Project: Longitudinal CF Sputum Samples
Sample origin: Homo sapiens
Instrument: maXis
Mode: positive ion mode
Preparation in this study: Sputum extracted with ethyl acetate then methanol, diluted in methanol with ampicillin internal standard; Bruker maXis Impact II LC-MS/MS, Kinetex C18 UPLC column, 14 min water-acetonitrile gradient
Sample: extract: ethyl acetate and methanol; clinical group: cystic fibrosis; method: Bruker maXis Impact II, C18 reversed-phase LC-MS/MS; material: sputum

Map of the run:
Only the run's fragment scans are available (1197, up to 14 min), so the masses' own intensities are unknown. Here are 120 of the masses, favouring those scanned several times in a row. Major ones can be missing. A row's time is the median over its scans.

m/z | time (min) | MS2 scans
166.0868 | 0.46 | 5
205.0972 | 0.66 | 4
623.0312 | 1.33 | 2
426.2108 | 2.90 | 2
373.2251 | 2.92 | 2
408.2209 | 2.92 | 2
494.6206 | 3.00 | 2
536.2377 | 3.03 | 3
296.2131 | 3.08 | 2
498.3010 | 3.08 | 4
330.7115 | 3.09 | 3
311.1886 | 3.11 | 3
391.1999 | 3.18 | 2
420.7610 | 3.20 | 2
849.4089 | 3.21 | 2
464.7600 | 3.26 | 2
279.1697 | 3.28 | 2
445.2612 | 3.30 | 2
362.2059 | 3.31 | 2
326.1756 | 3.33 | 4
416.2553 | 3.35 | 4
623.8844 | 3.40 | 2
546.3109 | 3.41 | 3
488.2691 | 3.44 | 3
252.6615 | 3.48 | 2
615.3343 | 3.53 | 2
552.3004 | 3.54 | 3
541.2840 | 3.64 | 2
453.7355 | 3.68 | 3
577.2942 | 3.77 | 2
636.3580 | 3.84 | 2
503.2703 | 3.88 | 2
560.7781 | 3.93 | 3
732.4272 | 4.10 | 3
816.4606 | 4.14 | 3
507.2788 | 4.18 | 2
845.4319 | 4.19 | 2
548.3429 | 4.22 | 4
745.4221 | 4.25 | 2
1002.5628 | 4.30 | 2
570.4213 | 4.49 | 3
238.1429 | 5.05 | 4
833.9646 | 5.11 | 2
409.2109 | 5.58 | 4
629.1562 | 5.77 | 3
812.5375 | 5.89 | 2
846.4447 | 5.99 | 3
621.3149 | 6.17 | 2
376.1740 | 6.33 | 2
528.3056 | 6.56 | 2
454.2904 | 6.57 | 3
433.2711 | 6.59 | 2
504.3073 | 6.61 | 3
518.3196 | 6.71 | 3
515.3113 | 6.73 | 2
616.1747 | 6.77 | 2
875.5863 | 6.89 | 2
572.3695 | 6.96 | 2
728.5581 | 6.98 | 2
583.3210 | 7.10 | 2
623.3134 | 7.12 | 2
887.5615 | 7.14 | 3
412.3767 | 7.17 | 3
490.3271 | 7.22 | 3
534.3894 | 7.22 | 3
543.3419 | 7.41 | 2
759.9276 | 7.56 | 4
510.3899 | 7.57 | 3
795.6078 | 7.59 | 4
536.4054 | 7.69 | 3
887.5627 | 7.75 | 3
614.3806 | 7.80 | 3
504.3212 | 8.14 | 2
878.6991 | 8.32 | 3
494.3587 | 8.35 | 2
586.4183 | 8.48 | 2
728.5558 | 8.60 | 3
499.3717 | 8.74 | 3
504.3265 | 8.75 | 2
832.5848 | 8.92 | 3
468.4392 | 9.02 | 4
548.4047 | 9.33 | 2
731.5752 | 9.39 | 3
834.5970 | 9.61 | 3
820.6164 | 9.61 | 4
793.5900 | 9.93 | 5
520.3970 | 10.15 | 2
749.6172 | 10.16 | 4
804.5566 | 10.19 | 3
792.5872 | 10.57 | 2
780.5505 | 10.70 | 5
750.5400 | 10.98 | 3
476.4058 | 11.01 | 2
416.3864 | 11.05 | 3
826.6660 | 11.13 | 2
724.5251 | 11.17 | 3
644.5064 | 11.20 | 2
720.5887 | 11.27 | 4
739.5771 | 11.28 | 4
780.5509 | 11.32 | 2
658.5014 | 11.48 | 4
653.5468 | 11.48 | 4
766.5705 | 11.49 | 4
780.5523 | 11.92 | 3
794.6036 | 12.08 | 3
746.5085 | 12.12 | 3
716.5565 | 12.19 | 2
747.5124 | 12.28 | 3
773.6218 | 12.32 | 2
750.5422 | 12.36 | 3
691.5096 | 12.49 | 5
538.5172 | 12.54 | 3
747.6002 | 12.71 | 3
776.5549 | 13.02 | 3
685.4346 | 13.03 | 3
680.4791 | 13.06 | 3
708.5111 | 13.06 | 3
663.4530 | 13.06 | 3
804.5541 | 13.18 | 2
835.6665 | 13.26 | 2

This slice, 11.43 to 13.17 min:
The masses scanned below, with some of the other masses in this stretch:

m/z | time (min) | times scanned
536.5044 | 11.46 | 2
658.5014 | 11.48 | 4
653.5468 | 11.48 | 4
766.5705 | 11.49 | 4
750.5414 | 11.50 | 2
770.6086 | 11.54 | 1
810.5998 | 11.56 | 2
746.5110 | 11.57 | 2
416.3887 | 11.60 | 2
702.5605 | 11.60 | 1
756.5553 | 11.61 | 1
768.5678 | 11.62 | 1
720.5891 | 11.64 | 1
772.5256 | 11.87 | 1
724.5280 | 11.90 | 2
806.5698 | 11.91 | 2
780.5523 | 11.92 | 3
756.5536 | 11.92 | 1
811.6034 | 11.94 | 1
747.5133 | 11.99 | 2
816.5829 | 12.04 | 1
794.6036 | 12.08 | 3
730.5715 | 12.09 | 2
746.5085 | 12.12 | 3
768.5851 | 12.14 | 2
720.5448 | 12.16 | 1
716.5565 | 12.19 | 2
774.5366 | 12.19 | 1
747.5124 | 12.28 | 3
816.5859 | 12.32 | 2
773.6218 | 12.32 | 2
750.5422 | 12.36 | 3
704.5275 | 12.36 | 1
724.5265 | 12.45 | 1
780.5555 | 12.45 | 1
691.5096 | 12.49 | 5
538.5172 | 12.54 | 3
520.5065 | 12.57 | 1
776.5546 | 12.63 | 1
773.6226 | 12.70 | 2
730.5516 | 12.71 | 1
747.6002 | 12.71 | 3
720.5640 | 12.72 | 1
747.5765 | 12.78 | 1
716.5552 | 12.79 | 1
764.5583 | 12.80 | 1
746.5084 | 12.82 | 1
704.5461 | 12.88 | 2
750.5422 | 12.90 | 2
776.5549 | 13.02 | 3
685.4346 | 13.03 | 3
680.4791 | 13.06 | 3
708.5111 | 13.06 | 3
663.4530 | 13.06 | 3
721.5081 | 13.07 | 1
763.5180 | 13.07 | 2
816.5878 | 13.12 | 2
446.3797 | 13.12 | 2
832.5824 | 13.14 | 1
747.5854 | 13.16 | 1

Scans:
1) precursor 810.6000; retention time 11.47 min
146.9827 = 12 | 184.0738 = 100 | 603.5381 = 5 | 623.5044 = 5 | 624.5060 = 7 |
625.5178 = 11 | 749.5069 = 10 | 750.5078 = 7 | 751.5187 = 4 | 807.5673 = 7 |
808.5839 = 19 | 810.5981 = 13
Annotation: Ion C46H85NO8P+, likely [M+H]+ of C46H84NO8P; structure open. Likely class: Glycerophospholipids.
Peaks:
184.0738 C5H15NO4P+
810.5981 C46H85NO8P+ precursor

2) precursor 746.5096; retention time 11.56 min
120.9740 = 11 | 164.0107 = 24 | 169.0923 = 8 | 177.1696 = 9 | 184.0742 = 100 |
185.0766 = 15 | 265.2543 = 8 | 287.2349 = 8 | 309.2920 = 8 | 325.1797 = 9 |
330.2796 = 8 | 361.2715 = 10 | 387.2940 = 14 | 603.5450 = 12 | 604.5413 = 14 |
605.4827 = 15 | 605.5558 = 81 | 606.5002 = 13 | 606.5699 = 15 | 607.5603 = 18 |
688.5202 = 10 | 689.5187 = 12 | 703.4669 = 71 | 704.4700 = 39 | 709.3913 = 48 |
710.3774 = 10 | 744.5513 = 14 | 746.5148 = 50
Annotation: Tentative composition C41H74NNaO7P+. This ion alone may not settle the call.
Peaks:
325.1797 C21H25O3+
330.2796 C22H36NO+
604.5413 C40H71NNaO+
703.4669 C39H69NaO7P+ (C2H5N lost)
704.4700 C39H70NaO7P+•
746.5148 C41H74NNaO7P+ precursor

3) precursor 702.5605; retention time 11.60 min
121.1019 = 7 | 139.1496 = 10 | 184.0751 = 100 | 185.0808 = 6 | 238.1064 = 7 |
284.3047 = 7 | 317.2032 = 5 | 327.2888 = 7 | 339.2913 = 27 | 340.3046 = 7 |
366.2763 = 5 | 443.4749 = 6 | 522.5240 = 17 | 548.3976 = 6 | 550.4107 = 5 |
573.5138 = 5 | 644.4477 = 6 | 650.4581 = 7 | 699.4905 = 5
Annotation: Tentative composition C39H78N2O6P+. What was isolated is the M+1 isotope of that ion.

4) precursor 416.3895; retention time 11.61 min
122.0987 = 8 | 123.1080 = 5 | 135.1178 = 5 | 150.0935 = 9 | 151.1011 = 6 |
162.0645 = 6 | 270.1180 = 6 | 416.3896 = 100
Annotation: Tentative composition C28H50NO+. A better scan would help confirm this.

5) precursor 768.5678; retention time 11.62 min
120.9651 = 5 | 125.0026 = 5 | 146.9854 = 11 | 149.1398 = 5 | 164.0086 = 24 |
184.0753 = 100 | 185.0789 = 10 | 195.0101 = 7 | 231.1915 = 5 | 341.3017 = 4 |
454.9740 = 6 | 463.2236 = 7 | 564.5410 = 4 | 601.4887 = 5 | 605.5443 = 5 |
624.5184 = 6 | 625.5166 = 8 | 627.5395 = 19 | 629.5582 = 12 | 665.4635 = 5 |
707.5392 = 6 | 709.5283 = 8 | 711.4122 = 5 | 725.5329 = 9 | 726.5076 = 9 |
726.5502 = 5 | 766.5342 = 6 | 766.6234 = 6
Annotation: Tentative composition C44H81NO7P+. What was isolated is the M+2 isotope of that ion.

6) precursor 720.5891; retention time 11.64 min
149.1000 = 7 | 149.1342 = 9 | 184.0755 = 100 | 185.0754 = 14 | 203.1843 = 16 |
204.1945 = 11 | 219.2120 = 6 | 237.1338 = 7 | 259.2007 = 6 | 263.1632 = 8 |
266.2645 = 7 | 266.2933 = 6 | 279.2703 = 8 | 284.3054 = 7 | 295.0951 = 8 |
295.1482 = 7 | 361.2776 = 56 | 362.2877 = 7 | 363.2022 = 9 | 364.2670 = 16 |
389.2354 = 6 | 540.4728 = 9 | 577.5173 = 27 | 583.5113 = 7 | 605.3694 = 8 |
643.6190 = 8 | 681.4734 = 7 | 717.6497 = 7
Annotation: Ion C40H83NO7P+, likely [M+H]+ of C40H82NO7P; structure open. Likely class: Glycerophospholipids.
Peaks:
184.0755 C12H10NO+
204.1945 C11H26NO2+
263.1632 C16H23O3+
577.5173 C37H69O4+

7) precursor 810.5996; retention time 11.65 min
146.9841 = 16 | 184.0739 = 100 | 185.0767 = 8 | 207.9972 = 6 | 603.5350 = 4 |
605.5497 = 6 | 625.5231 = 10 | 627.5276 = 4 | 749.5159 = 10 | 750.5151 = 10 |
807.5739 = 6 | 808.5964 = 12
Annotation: Ion formula C46H85NO8P+; adduct and structure open.

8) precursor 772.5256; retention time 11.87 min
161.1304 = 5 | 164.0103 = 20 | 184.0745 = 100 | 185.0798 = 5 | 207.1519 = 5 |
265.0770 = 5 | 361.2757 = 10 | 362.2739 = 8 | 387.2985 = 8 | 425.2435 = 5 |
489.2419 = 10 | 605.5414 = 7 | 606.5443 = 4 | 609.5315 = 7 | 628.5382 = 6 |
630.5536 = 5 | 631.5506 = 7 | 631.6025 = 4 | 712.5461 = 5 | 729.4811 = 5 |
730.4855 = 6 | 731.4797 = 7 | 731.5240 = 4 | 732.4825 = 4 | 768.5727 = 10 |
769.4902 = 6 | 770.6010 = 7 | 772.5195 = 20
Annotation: Tentative composition C45H75NO7P+. Likely class: Glycerophospholipids.
Peaks:
164.0103 C4H7NO4P+
425.2435 C23H38O5P+
729.4811 C43H70O7P+ (C2H5N lost)
772.5195 C45H75NO7P+ precursor

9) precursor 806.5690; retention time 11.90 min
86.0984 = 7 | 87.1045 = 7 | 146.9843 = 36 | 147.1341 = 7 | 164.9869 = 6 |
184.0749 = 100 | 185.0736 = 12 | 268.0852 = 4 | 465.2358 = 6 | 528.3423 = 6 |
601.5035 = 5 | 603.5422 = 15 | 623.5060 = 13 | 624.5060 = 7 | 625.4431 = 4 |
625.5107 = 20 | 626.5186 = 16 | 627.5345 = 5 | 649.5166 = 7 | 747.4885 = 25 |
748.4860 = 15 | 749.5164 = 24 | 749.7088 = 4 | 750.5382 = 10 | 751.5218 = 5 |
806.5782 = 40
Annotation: Ion C46H81NO8P+, likely [M+H]+ of C46H80NO8P; structure open. Likely class: Glycerophospholipids.
Peaks:
146.9843 C4H4O4P+
184.0749 C12H10NO+
528.3423 C28H51NO6P+
623.5060 C44H65NO+•
627.5345 C41H71O4+
748.4860 C42H71NO8P+ (C4H10 lost)
750.5382 C43H77NO7P+ (C3H4O lost)
751.5218 C43H76O8P+ (C3H5N lost)

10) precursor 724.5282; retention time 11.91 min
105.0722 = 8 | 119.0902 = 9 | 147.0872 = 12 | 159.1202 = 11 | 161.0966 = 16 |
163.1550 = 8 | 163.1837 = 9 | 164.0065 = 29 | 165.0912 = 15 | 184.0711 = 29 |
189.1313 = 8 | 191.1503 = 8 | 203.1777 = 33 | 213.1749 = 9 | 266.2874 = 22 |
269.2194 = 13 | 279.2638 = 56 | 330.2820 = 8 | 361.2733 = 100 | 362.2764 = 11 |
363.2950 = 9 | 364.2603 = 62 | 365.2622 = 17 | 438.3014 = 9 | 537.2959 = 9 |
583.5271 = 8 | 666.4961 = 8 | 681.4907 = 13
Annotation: Tentative composition C41H75NO7P+.

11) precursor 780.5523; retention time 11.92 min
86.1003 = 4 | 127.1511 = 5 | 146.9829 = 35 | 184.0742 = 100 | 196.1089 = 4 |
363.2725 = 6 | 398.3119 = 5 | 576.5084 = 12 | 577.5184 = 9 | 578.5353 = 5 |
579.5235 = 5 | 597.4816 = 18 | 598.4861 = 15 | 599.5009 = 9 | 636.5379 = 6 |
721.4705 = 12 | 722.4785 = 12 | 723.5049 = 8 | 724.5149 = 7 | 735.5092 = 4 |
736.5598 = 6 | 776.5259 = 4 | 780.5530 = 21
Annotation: Tentative composition C42H80NNaO8P+. Likely class: Glycerophospholipids.
Peaks:
146.9829 C4H4O4P+
736.5598 C41H80NNaO6P+ (CO2 lost)
780.5530 C42H80NNaO8P+ precursor

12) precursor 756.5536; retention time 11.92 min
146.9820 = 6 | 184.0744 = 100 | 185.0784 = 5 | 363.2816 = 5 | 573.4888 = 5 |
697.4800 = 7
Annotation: Ion C42H79NO8P+, likely [M+H]+ of C42H78NO8P; structure open. Likely class: Glycerophospholipids.
Peaks:
697.4800 C39H70O8P+ (C3H9N lost)

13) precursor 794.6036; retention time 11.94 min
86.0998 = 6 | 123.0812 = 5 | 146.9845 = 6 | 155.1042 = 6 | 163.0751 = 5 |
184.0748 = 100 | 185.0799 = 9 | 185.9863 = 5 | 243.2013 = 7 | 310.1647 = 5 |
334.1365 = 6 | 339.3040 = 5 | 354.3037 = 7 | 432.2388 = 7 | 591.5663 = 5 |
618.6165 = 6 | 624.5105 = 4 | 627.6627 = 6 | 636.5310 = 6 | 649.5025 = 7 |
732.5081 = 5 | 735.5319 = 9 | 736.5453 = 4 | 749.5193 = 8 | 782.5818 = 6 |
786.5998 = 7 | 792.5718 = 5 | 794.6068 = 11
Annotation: Ion C46H85NO7P+, likely [M+H]+ of C46H84NO7P; structure open. Likely class: Glycerophospholipids.
Peaks:
146.9845 C4H4O4P+
163.0751 C10H11O2+
184.0748 C12H10NO+
339.3040 C25H39+
591.5663 C39H75O3+
618.6165 C41H80NO2+
624.5105 C37H71NO4P+
636.5310 C35H75NO6P+
735.5319 C43H76O7P+ (C3H9N lost)
794.6068 C46H85NO7P+ precursor

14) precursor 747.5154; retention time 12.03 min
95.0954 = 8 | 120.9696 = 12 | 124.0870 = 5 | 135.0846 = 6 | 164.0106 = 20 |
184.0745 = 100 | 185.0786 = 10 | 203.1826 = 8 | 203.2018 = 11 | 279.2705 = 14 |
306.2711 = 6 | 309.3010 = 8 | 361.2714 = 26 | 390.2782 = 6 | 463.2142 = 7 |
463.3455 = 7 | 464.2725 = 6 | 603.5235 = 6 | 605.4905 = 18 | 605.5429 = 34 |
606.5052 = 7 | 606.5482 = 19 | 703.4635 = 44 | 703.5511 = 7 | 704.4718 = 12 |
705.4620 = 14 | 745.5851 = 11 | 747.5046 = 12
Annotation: Tentative composition C43H73NO7P+. What was isolated is the M+1 isotope of that ion.

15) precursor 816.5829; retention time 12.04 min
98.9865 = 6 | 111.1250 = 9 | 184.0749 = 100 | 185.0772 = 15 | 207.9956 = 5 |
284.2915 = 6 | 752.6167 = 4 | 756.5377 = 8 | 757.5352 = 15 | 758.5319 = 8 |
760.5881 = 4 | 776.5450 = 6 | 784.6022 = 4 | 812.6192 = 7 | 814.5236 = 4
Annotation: Comes out with scan 13, and the two masses fit one molecule, C46H84NO7P, as [M+H]+ there and [M+Na]+ here. Going by this scan only: Tentatively the lipid PC O-40:8 (C48H82NO7P, [M+H]+). A better scan would help confirm this.
Peaks:
184.0749 C12H10NO+
757.5352 C45H76NO6P+•

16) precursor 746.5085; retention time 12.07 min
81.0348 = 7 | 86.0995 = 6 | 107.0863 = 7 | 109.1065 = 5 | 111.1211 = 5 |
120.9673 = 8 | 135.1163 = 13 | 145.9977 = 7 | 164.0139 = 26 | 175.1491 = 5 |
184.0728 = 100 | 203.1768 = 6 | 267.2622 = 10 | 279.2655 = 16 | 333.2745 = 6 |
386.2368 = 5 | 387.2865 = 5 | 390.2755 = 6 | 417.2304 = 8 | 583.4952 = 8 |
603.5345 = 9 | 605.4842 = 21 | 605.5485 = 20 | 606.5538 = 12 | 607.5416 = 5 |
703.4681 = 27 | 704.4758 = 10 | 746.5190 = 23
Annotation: Tentative composition C43H73NO7P+. Likely class: Glycerophospholipids.
Peaks:
120.9673 C2H2O4P+
135.1163 C10H15+
184.0728 C5H15NO4P+
387.2865 C25H39O3+
390.2755 C20H41NO4P+
603.5345 C39H71O4+
607.5416 C42H71O2+
703.4681 C41H68O7P+ (C2H5N lost)

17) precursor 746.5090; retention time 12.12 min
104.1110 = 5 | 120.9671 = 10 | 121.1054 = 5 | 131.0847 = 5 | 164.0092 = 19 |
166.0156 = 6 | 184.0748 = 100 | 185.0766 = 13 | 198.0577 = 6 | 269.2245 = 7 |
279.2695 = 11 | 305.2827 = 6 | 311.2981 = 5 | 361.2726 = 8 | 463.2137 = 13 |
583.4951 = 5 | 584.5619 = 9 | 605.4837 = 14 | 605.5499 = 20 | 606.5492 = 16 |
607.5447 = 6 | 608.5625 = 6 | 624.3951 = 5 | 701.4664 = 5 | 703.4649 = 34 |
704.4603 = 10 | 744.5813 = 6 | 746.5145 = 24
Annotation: Tentative composition C43H73NO7P+. Likely class: Glycerophospholipids. A better scan would help confirm this.
Peaks:
131.0847 C10H11+
184.0748 C12H10NO+
269.2245 C20H29+
305.2827 C21H37O+
361.2726 C23H37O3+
607.5447 C42H71O2+
703.4649 C41H68O7P+ (C2H5N lost)
704.4603 C40H67NO7P+ (C3H6 lost)
746.5145 C43H73NO7P+ precursor

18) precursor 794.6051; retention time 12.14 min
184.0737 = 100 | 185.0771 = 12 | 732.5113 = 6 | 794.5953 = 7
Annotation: Ion C46H85NO7P+, likely [M+H]+ of C46H84NO7P; structure open. Likely class: Glycerophospholipids.
Peaks:
184.0737 C5H15NO4P+
794.5953 C46H85NO7P+ precursor

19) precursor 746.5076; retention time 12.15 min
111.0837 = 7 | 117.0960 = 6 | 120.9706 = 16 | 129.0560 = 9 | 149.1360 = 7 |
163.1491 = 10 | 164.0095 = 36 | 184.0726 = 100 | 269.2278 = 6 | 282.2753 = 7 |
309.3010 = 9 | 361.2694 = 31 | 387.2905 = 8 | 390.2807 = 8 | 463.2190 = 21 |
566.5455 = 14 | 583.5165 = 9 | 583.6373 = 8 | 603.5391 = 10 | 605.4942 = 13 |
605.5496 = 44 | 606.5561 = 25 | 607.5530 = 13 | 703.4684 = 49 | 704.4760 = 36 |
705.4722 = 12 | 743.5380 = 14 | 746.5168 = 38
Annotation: Tentative composition C43H73NO7P+. Likely class: Glycerophospholipids. A better scan would help confirm this.
Peaks:
164.0095 C4H7NO4P+
184.0726 C5H15NO4P+
603.5391 C42H69NO+•
605.4942 C41H65O3+
606.5561 C42H72NO+
703.4684 C41H68O7P+ (C2H5N lost)
704.4760 C41H69O7P+•
746.5168 C43H73NO7P+ precursor

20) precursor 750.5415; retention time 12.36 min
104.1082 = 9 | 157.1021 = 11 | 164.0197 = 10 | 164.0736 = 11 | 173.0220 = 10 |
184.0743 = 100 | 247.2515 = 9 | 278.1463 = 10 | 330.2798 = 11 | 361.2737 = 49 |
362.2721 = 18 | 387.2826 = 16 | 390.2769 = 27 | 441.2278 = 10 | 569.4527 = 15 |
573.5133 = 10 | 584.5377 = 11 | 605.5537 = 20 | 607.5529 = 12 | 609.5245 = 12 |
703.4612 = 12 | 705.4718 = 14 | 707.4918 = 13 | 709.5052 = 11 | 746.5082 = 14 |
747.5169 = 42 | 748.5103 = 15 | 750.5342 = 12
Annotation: Tentative composition C43H77NO7P+. Likely class: Glycerophospholipids.
Peaks:
330.2798 C22H36NO+
361.2737 C23H37O3+
584.5377 C39H70NO2+
605.5537 C42H71NO+•
609.5245 C41H69O3+
709.5052 C40H72NO7P+•
750.5342 C43H77NO7P+ precursor

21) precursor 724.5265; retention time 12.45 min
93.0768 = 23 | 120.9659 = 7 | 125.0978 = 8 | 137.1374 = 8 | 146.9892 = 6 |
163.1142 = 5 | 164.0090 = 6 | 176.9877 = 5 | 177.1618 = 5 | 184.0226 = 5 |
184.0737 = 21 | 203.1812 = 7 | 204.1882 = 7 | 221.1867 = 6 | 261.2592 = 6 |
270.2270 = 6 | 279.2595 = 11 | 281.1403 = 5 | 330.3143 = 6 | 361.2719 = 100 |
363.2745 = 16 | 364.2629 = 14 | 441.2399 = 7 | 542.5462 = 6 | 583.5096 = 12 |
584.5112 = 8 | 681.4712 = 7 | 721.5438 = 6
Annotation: Ion formula C41H75NO7P+; adduct and structure open. Likely class: Glycerophospholipids.
Peaks:
184.0737 C5H15NO4P+
330.3143 C23H40N+
361.2719 C23H37O3+
364.2629 C25H34NO+
441.2399 C23H38O6P+
583.5096 C39H67O3+

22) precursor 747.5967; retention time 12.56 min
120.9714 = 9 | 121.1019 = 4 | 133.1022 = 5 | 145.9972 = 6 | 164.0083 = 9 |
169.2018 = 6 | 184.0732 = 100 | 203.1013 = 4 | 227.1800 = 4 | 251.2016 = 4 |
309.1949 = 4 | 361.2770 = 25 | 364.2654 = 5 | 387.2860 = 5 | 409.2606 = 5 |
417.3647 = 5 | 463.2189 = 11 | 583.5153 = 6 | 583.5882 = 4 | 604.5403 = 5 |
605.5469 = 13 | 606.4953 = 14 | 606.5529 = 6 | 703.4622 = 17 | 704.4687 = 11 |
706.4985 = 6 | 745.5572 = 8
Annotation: Likely the lipid SM 36:1;O3 (C41H83N2O7P, [M+H]+).
Peaks:
184.0732 C5H15NO4P+
203.1013 C8H15N2O4+
227.1800 C17H23+
309.1949 C20H25N2O+
604.5403 C35H75NO4P+

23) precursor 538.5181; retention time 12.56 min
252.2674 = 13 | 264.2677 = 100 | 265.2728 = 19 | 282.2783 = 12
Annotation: Level 3: Cer 18:1;O2/16:0 | C34H67NO3 | [M+H]+.
Peaks:
252.2674 C17H34N+
264.2677 C18H34N+
282.2783 C18H36NO+

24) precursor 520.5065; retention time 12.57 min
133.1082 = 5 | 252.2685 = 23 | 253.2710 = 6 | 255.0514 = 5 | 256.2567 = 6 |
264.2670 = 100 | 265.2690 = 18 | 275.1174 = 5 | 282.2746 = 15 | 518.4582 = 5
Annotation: Appears at about the same time as scan 23, and together they fit one molecule, C34H67NO3, as [M+H]+ there and [M+H-H2O]+ here. The fragments point to ceramide: Cer 18:1;O2/16:0, C34H67NO3, [M+H-H2O]+.
Peaks:
252.2685 C17H34N+
264.2670 C18H34N+

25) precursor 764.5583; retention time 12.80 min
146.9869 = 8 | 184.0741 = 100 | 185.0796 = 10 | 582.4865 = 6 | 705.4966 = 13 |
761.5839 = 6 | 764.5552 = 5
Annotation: [M+H]+ of PC O-36:6, C44H78NO7P (rule-based lipid annotation). Sum composition; the individual chains are not resolved.

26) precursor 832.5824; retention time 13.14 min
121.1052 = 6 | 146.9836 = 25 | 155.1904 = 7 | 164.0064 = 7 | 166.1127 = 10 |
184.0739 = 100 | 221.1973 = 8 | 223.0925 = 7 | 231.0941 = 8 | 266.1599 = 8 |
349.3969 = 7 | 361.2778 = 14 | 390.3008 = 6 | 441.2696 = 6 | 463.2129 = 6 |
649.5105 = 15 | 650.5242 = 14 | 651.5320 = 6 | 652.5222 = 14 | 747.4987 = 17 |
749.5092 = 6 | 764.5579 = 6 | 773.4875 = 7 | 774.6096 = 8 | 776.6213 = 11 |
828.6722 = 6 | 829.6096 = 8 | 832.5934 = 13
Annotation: [M+H]+ of PC 40:7, C48H82NO8P.
Peaks:
146.9836 C4H4O4P+
184.0739 C5H15NO4P+
390.3008 C24H40NO3+
749.5092 C43H74O8P+ (C5H9N lost)
764.5579 C44H79NO7P+ (C4H4O lost)

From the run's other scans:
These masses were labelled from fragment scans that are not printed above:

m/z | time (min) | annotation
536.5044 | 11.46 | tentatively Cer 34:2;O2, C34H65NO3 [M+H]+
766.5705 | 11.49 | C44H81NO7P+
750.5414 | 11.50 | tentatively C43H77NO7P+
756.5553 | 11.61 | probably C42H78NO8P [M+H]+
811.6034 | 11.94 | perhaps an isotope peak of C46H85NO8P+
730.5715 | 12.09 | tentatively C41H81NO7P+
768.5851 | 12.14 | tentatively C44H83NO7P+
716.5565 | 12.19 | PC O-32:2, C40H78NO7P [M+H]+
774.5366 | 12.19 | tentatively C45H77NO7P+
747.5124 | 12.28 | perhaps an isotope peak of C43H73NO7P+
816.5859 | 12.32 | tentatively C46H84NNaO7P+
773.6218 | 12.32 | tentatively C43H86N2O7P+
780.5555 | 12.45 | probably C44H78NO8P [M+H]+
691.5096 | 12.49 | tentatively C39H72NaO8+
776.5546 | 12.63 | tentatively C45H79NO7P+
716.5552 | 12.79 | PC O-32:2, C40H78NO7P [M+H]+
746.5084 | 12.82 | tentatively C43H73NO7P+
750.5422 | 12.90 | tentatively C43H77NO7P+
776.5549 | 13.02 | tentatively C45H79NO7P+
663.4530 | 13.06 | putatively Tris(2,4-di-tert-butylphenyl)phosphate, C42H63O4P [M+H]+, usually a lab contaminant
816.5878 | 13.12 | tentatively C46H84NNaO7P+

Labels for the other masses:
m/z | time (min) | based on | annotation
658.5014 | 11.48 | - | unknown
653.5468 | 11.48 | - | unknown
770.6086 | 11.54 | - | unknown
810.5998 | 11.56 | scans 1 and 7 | probably C46H84NO8P [M+H]+
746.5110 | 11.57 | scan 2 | tentatively C41H74NNaO7P+
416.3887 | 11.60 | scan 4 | tentatively C28H50NO+
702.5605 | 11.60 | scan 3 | perhaps an isotope peak of C39H78N2O6P+
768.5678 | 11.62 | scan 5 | perhaps an isotope peak of C44H81NO7P+
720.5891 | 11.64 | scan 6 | probably C40H82NO7P [M+H]+
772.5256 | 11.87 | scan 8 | tentatively C45H75NO7P+
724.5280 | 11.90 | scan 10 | tentatively C41H75NO7P+
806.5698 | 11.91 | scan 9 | probably C46H80NO8P [M+H]+
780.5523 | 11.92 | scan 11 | tentatively C42H80NNaO8P+
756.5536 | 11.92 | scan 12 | probably C42H78NO8P [M+H]+
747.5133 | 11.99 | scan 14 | perhaps an isotope peak of C43H73NO7P+
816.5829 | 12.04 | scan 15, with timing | tentatively PC O-40:8, C48H82NO7P [M+H]+, though it may just be [M+Na]+ of the molecule that gives 794.6036 (C46H84NO7P)
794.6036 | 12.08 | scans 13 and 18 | probably C46H84NO7P [M+H]+
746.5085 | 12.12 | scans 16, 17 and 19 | tentatively C43H73NO7P+
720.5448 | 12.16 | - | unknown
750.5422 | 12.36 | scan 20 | tentatively C43H77NO7P+
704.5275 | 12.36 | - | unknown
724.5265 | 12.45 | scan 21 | C41H75NO7P+
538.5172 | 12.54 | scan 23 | Cer 18:1;O2/16:0, C34H67NO3 [M+H]+
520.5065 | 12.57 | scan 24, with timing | probably [M+H-H2O]+ of the molecule that gives 538.5172 (Cer 18:1;O2/16:0)
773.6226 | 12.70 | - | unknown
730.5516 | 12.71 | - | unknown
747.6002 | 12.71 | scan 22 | likely SM 36:1;O3, C41H83N2O7P [M+H]+
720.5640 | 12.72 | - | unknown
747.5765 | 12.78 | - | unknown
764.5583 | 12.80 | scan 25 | PC O-36:6, C44H78NO7P [M+H]+
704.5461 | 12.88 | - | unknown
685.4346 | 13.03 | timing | probably [M+Na]+ of the molecule that gives 663.4530 (putatively Tris(2,4-di-tert-butylphenyl)phosphate), usually a lab contaminant
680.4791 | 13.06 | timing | probably [M+NH4]+ of the molecule that gives 663.4530 (putatively Tris(2,4-di-tert-butylphenyl)phosphate), usually a lab contaminant
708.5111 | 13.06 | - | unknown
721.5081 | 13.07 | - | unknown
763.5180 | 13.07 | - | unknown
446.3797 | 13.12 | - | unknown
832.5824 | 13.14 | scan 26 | PC 40:7, C48H82NO8P [M+H]+
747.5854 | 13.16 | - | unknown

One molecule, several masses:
- At 12.54 min, 2 masses probably come from one molecule, Cer 18:1;O2/16:0 (C34H67NO3): 538.5172 [M+H]+ and 520.5065 [M+H-H2O]+.
- At 13.06 min, 3 masses probably come from one molecule, putatively Tris(2,4-di-tert-butylphenyl)phosphate (C42H63O4P), usually a lab contaminant: 663.4530 [M+H]+, 685.4346 [M+Na]+ and 680.4791 [M+NH4]+.